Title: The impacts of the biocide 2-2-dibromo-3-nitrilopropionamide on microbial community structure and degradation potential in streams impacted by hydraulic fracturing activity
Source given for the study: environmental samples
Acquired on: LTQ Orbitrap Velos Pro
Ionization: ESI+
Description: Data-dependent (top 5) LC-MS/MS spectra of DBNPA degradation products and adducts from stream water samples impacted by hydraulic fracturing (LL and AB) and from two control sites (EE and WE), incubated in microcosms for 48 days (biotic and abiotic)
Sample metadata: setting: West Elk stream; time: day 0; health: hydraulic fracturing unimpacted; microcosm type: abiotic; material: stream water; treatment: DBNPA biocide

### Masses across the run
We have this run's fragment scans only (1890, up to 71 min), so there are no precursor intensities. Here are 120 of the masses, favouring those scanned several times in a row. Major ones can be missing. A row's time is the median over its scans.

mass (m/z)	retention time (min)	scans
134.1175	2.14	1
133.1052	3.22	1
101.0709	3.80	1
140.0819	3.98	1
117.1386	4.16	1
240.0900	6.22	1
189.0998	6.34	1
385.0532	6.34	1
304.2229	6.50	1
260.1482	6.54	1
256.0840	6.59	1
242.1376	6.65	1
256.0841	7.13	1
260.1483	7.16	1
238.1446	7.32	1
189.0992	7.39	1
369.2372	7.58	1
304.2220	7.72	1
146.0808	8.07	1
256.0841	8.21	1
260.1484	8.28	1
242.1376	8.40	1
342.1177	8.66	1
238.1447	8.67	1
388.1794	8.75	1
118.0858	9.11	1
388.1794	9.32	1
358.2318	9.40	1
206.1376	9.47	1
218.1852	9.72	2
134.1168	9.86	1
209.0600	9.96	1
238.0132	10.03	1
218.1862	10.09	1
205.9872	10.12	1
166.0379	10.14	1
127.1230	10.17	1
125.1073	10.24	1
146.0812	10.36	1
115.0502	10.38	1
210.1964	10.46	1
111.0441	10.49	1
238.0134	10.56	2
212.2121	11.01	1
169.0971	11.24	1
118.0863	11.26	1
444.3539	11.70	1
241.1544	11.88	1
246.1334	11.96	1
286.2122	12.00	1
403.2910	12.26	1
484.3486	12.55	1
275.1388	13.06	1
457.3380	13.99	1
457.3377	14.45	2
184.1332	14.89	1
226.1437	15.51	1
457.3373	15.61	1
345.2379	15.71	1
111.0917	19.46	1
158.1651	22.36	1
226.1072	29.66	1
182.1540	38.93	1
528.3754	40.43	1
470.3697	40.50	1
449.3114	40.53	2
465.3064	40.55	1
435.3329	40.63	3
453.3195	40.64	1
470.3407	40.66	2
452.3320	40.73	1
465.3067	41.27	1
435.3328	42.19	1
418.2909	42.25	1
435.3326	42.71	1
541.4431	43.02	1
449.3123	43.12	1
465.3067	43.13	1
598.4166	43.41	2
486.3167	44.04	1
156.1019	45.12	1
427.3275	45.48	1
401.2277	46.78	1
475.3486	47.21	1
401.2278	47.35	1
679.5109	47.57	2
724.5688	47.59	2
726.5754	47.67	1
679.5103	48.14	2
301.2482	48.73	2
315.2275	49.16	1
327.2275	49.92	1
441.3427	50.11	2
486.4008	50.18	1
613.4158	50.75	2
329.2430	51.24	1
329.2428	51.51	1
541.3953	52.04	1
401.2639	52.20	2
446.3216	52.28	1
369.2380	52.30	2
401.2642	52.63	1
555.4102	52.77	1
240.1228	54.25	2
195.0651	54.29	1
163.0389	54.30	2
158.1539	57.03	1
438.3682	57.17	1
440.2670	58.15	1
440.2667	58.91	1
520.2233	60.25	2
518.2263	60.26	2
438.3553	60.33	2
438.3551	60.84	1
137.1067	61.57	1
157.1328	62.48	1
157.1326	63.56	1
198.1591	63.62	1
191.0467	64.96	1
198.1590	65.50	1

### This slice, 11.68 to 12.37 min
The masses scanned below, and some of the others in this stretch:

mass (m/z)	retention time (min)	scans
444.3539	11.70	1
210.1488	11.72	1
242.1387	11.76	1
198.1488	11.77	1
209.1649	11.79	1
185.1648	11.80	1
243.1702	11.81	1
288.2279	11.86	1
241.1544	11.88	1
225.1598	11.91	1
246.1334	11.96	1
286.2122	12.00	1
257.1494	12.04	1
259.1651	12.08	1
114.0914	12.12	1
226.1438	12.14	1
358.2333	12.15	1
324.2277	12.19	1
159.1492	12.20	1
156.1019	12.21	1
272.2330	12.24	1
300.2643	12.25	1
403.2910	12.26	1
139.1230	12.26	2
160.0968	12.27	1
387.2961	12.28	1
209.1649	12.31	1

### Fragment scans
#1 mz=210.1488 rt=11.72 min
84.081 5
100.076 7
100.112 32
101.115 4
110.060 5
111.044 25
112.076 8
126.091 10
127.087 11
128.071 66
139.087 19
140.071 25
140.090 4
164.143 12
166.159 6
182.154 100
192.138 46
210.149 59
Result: Composition C12H20NO2+; not identified further.
Peak assignments: 84.081 = C5H10N+ (C7H10O2 lost); 100.076 = C5H10NO+ (C7H10O lost); 100.112 = C6H14N+ (C6H6O2 lost); 110.060 = C6H8NO+ (C6H12O lost); 111.044 = C6H7O2+ (C6H13N lost); 112.076 = C6H10NO+ (C6H10O lost); 126.091 = C7H12NO+ (C5H8O lost); 128.071 = C6H10NO2+ (C6H10 lost); 140.071 = C7H10NO2+ (C5H10 lost); 164.143 = C11H18N+ (CH2O2 lost); 166.159 = C11H20N+ (CO2 lost); 182.154 = C11H20NO+ (CO lost); 192.138 = C12H18NO+ (H2O lost); 210.149 = C12H20NO2+ precursor

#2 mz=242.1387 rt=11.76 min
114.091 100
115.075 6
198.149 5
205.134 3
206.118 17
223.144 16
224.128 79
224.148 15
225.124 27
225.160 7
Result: C12H20NO4+; most likely C12H19NO4 as [M+H]+. No structure assigned.
Peak assignments: 114.091 = C6H12NO+ (C6H8O3 lost); 115.075 = C6H11O2+ (C6H9NO2 lost); 198.149 = C11H20NO2+ (CO2 lost); 206.118 = C12H16NO2+ (2 H2O lost); 224.128 = C12H18NO3+ (H2O lost)

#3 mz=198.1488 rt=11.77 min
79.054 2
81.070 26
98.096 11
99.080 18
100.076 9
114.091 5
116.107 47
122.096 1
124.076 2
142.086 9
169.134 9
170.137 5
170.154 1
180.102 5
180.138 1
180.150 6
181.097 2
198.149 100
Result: C11H20NO2+; most likely C11H19NO2 as [M+H]+. No structure assigned.
Chance of each structure for C11H19NO2 [M+H]+: 0.13 C=CCCC(=O)NCCCCCC=O (in silico); 0.09 N-(3-hydroxy-2,2-dimethylcyclobutyl)-3-methylbut-2-enamide, CC(C)=CC(=O)NC1CC(O)C1(C)C; 0.03 N-(4-hydroxycyclohexyl)-3-methylbut-2-enamide, CC(C)=CC(=O)NC1CCC(O)CC1; 0.75 something else
Peak assignments: 81.070 = C6H9+ (C5H11NO2 lost); 98.096 = C6H12N+ (C5H8O2 lost); 99.080 = C6H11O+ (C5H9NO lost); 100.076 = C5H10NO+ (C6H10O lost); 114.091 = C6H12NO+ (C5H8O lost); 116.107 = C6H14NO+ (C5H6O lost); 142.086 = C7H12NO2+ (C4H8 lost); 198.149 = C11H20NO2+ precursor

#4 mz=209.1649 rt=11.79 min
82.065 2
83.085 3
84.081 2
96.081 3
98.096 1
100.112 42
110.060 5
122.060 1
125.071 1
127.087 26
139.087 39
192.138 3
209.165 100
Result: Composition C12H21N2O+; not identified further.
Peak assignments: 82.065 = C5H8N+ (C7H13NO lost); 83.085 = C6H11+ (C6H10N2O lost); 96.081 = C6H10N+ (C6H11NO lost); 100.112 = C6H14N+ (C6H7NO lost); 110.060 = C6H8NO+ (C6H13N lost); 127.087 = C6H11N2O+ (C6H10 lost); 139.087 = C7H11N2O+ (C5H10 lost); 192.138 = C12H18NO+ (NH3 lost); 209.165 = C12H21N2O+ precursor

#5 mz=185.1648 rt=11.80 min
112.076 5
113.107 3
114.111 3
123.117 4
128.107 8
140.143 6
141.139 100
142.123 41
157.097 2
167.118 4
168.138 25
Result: Composition C10H21N2O+; not identified further.
Peak assignments: 112.076 = C6H10NO+ (C4H11N lost); 128.107 = C7H14NO+ (C3H7N lost); 140.143 = C9H18N+ (CH3NO lost); 141.139 = C8H17N2+ (C2H4O lost); 142.123 = C8H16NO+ (C2H5N lost); 168.138 = C10H18NO+ (NH3 lost)

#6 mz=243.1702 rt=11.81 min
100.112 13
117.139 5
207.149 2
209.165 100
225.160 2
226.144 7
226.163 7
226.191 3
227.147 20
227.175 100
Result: Tentative composition C12H23N2O3+.

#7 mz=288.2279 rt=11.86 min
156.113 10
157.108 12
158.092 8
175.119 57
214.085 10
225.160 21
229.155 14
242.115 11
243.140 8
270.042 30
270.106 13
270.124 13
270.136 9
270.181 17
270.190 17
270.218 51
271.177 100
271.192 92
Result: Precursor loses H2O to 270.218, C3H9N to 229.155. No formula scored well. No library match.

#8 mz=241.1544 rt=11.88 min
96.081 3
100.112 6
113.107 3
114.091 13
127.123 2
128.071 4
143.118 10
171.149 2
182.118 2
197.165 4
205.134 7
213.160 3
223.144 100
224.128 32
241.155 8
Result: C12H21N2O3+; most likely C12H20N2O3 as [M+H]+. No structure assigned.
Peak assignments: 100.112 = C6H14N+ (C6H7NO3 lost); 114.091 = C6H12NO+ (C6H9NO2 lost); 143.118 = C7H15N2O+ (C5H6O2 lost); 197.165 = C11H21N2O+ (CO2 lost); 205.134 = C12H17N2O+ (2 H2O lost); 223.144 = C12H19N2O2+ (H2O lost); 224.128 = C12H18NO3+ (NH3 lost); 241.155 = C12H21N2O3+ precursor

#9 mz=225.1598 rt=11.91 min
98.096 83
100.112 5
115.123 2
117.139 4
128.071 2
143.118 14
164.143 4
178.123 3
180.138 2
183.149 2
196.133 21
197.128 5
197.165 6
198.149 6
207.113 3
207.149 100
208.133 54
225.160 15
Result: Composition C12H21N2O2+; not identified further.
Peak assignments: 98.096 = C6H12N+ (C6H9NO2 lost); 100.112 = C6H14N+ (C6H7NO2 lost); 143.118 = C7H15N2O+ (C5H6O lost); 196.133 = C11H18NO2+ (CH3N lost); 197.128 = C10H17N2O2+ (C2H4 lost); 197.165 = C11H21N2O+ (CO lost); 198.149 = C11H20NO2+ (HCN lost); 207.149 = C12H19N2O+ (H2O lost); 208.133 = C12H18NO2+ (NH3 lost); 225.160 = C12H21N2O2+ precursor

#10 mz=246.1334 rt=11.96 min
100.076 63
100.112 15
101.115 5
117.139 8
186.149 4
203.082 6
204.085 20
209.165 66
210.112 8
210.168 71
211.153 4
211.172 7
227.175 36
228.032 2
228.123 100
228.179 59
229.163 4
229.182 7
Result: Tentative composition C11H20NO5+. Much of the strong signal is not assigned to this ion.

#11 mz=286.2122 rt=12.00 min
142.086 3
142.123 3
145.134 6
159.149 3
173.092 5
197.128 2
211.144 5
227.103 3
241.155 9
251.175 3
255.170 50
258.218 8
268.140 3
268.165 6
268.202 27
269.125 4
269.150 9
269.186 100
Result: Composition C14H28N3O3+; not identified further.
Peak assignments: 145.134 = C7H17N2O+ (C7H11NO2 lost); 173.092 = C7H13N2O3+ (C7H15N lost); 211.144 = C11H19N2O2+ (C3H9NO lost); 241.155 = C12H21N2O3+ (C2H7N lost); 255.170 = C13H23N2O3+ (CH5N lost); 258.218 = C13H28N3O2+ (CO lost); 268.202 = C14H26N3O2+ (H2O lost); 269.186 = C14H25N2O3+ (NH3 lost)

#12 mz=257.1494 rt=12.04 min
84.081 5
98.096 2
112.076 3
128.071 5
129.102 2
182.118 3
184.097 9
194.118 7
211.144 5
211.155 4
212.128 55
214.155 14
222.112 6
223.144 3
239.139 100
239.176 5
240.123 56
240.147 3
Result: Tentative composition C12H21N2O4+.
Peak assignments: 84.081 = C5H10N+ (C7H11NO4 lost); 128.071 = C6H10NO2+ (C6H11NO2 lost); 184.097 = C9H14NO3+ (C3H7NO lost); 194.118 = C11H16NO2+ (CH5NO2 lost); 211.144 = C11H19N2O2+ (CH2O2 lost); 212.128 = C11H18NO3+ (CH3NO lost); 222.112 = C12H16NO3+ (H2O + NH3 lost); 239.139 = C12H19N2O3+ (H2O lost); 240.123 = C12H18NO4+ (NH3 lost)

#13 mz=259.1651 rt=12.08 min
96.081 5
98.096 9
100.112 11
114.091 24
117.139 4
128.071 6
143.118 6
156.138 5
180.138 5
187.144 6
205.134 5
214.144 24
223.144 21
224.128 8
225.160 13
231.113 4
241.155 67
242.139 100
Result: C12H23N2O4+; most likely C12H22N2O4 as [M+H]+. No structure assigned.
Peak assignments: 96.081 = C6H10N+ (C6H13NO4 lost); 98.096 = C6H12N+ (C6H11NO4 lost); 100.112 = C6H14N+ (C6H9NO4 lost); 114.091 = C6H12NO+ (C6H11NO3 lost); 128.071 = C6H10NO2+ (C6H13NO2 lost); 143.118 = C7H15N2O+ (C5H8O3 lost); 156.138 = C9H18NO+ (C3H5NO3 lost); 180.138 = C11H18NO+ (CH5NO3 lost); 187.144 = C9H19N2O2+ (C3H4O2 lost); 205.134 = C12H17N2O+ (3 H2O lost); 214.144 = C11H20NO3+ (CH3NO lost); 223.144 = C12H19N2O2+ (2 H2O lost); 224.128 = C12H18NO3+ (H2O + NH3 lost); 241.155 = C12H21N2O3+ (H2O lost); 242.139 = C12H20NO4+ (NH3 lost)

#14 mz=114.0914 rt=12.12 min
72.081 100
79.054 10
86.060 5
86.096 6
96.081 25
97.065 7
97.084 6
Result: Composition C6H12NO+; not identified further.
Peak assignments: 72.081 = C4H10N+ (C2H2O lost); 79.054 = C6H7+ (H2O + NH3 lost); 86.060 = C4H8NO+ (C2H4 lost); 86.096 = C5H12N+ (CO lost); 96.081 = C6H10N+ (H2O lost); 97.065 = C6H9O+ (NH3 lost)

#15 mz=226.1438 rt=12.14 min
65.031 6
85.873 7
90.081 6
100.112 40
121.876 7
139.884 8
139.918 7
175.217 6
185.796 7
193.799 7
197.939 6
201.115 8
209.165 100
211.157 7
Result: Tentative composition C12H20NO3+. Much of the strong signal is not assigned to this ion.

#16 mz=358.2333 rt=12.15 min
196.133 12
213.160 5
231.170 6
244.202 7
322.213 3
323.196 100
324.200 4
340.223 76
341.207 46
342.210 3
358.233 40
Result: C17H32N3O5+; most likely C17H31N3O5 as [M+H]+. No structure assigned.
Peak assignments: 196.133 = C11H18NO2+ (C6H14N2O3 lost); 213.160 = C11H21N2O2+ (C6H11NO3 lost); 231.170 = C11H23N2O3+ (C6H9NO2 lost); 244.202 = C12H26N3O2+ (C5H6O3 lost); 323.196 = C17H27N2O4+ (H2O + NH3 lost); 340.223 = C17H30N3O4+ (H2O lost); 341.207 = C17H29N2O5+ (NH3 lost); 358.233 = C17H32N3O5+ precursor

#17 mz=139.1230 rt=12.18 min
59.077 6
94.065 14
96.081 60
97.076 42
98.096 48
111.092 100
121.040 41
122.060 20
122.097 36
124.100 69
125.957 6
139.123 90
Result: Composition C8H15N2+; not identified further.
Peak assignments: 94.065 = C6H8N+ (C2H7N lost); 96.081 = C6H10N+ (C2H5N lost); 97.076 = C5H9N2+ (C3H6 lost); 98.096 = C6H12N+ (C2H3N lost); 111.092 = C6H11N2+ (C2H4 lost); 122.097 = C8H12N+ (NH3 lost); 139.123 = C8H15N2+ precursor

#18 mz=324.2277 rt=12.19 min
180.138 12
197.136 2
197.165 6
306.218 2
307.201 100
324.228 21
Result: Composition C17H30N3O3+; not identified further.
Peak assignments: 180.138 = C11H18NO+ (C6H12N2O2 lost); 197.165 = C11H21N2O+ (C6H9NO2 lost); 307.201 = C17H27N2O3+ (NH3 lost); 324.228 = C17H30N3O3+ precursor

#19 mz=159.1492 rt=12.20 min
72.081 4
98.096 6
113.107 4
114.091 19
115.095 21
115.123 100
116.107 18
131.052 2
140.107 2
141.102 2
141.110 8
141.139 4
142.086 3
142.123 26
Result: Composition C8H19N2O+; not identified further.
Peak assignments: 98.096 = C6H12N+ (C2H7NO lost); 114.091 = C6H12NO+ (C2H7N lost); 115.123 = C6H15N2+ (C2H4O lost); 116.107 = C6H14NO+ (C2H5N lost); 141.139 = C8H17N2+ (H2O lost); 142.123 = C8H16NO+ (NH3 lost)

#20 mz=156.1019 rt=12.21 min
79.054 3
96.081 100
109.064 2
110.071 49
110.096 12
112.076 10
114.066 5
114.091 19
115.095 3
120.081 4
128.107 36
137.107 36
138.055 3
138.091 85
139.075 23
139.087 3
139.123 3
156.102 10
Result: C8H14NO2+; most likely C8H13NO2 as [M+H]+. No structure assigned.
Peak assignments: 96.081 = C6H10N+ (C2H4O2 lost); 110.096 = C7H12N+ (CH2O2 lost); 114.091 = C6H12NO+ (C2H2O lost); 128.107 = C7H14NO+ (CO lost); 138.091 = C8H12NO+ (H2O lost); 139.075 = C8H11O2+ (NH3 lost); 156.102 = C8H14NO2+ precursor

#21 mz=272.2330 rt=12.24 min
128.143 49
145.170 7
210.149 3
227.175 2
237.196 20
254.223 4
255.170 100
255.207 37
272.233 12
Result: Precursor loses NH3 to 255.207, H2O + NH3 to 237.196. By mass alone: 145.170 C8H21N2+, 128.143 C8H18N+. No formula scored well. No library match.

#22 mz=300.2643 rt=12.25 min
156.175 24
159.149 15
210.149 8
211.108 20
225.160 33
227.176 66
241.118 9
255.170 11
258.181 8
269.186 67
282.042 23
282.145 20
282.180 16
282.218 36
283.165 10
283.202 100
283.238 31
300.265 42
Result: Precursor loses NH3 to 283.238. By mass alone: 156.175 C10H22N+. No formula scored well. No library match.

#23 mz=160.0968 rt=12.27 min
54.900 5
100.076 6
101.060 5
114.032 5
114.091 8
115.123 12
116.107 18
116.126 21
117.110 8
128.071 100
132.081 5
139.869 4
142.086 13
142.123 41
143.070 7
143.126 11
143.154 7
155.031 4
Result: C7H14NO3+; most likely C7H13NO3 as [M+H]+. No structure assigned.
Peak assignments: 100.076 = C5H10NO+ (C2H4O2 lost); 101.060 = C5H9O2+ (C2H5NO lost); 114.091 = C6H12NO+ (CH2O2 lost); 116.107 = C6H14NO+ (CO2 lost); 128.071 = C6H10NO2+ (CH4O lost); 142.086 = C7H12NO2+ (H2O lost); 143.070 = C7H11O3+ (NH3 lost)

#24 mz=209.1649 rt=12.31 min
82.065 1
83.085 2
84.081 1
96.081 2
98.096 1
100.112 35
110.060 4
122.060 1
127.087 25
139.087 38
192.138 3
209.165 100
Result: C12H21N2O+; most likely C12H20N2O as [M+H]+. No structure assigned.
Peak assignments: 83.085 = C6H11+ (C6H10N2O lost); 96.081 = C6H10N+ (C6H11NO lost); 100.112 = C6H14N+ (C6H7NO lost); 110.060 = C6H8NO+ (C6H13N lost); 127.087 = C6H11N2O+ (C6H10 lost); 139.087 = C7H11N2O+ (C5H10 lost); 192.138 = C12H18NO+ (NH3 lost); 209.165 = C12H21N2O+ precursor

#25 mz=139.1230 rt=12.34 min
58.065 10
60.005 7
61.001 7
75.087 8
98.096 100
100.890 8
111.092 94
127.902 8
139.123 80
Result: Composition C8H15N2+; not identified further.
Peak assignments: 58.065 = C3H8N+ (C5H7N lost); 98.096 = C6H12N+ (C2H3N lost); 111.092 = C6H11N2+ (C2H4 lost); 139.123 = C8H15N2+ precursor

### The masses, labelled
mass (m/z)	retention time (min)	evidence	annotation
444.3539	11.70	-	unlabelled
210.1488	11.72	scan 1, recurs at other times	C12H20NO2+ (perhaps background, or a peak's tail)
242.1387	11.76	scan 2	probably C12H19NO4 [M+H]+
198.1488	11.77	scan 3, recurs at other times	probably C11H19NO2 [M+H]+ (perhaps background, or a peak's tail)
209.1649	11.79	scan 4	C12H21N2O+
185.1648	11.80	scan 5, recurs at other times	C10H21N2O+ (perhaps background, or a peak's tail)
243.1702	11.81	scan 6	tentatively C12H23N2O3+
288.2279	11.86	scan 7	unlabelled
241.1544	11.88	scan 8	probably C12H20N2O3 [M+H]+
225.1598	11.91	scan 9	C12H21N2O2+
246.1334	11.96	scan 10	tentatively C11H20NO5+ (the spectrum may be mixed)
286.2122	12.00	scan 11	C14H28N3O3+
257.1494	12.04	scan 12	tentatively C12H21N2O4+
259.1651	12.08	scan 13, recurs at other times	probably C12H22N2O4 [M+H]+ (perhaps background, or a peak's tail)
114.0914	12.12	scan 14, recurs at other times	C6H12NO+ (perhaps background, or a peak's tail)
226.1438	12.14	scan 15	tentatively C12H20NO3+ (the spectrum may be mixed)
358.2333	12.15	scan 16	probably C17H31N3O5 [M+H]+
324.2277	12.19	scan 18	C17H30N3O3+
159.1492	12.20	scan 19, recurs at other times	C8H19N2O+ (perhaps background, or a peak's tail)
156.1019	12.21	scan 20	probably C8H13NO2 [M+H]+
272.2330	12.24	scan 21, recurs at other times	unlabelled (perhaps background, or a peak's tail)
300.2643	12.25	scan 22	unlabelled
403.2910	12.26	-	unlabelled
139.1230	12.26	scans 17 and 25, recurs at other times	C8H15N2+ (perhaps background, or a peak's tail)
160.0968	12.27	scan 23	probably C7H13NO3 [M+H]+
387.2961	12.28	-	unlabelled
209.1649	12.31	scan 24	probably C12H20N2O [M+H]+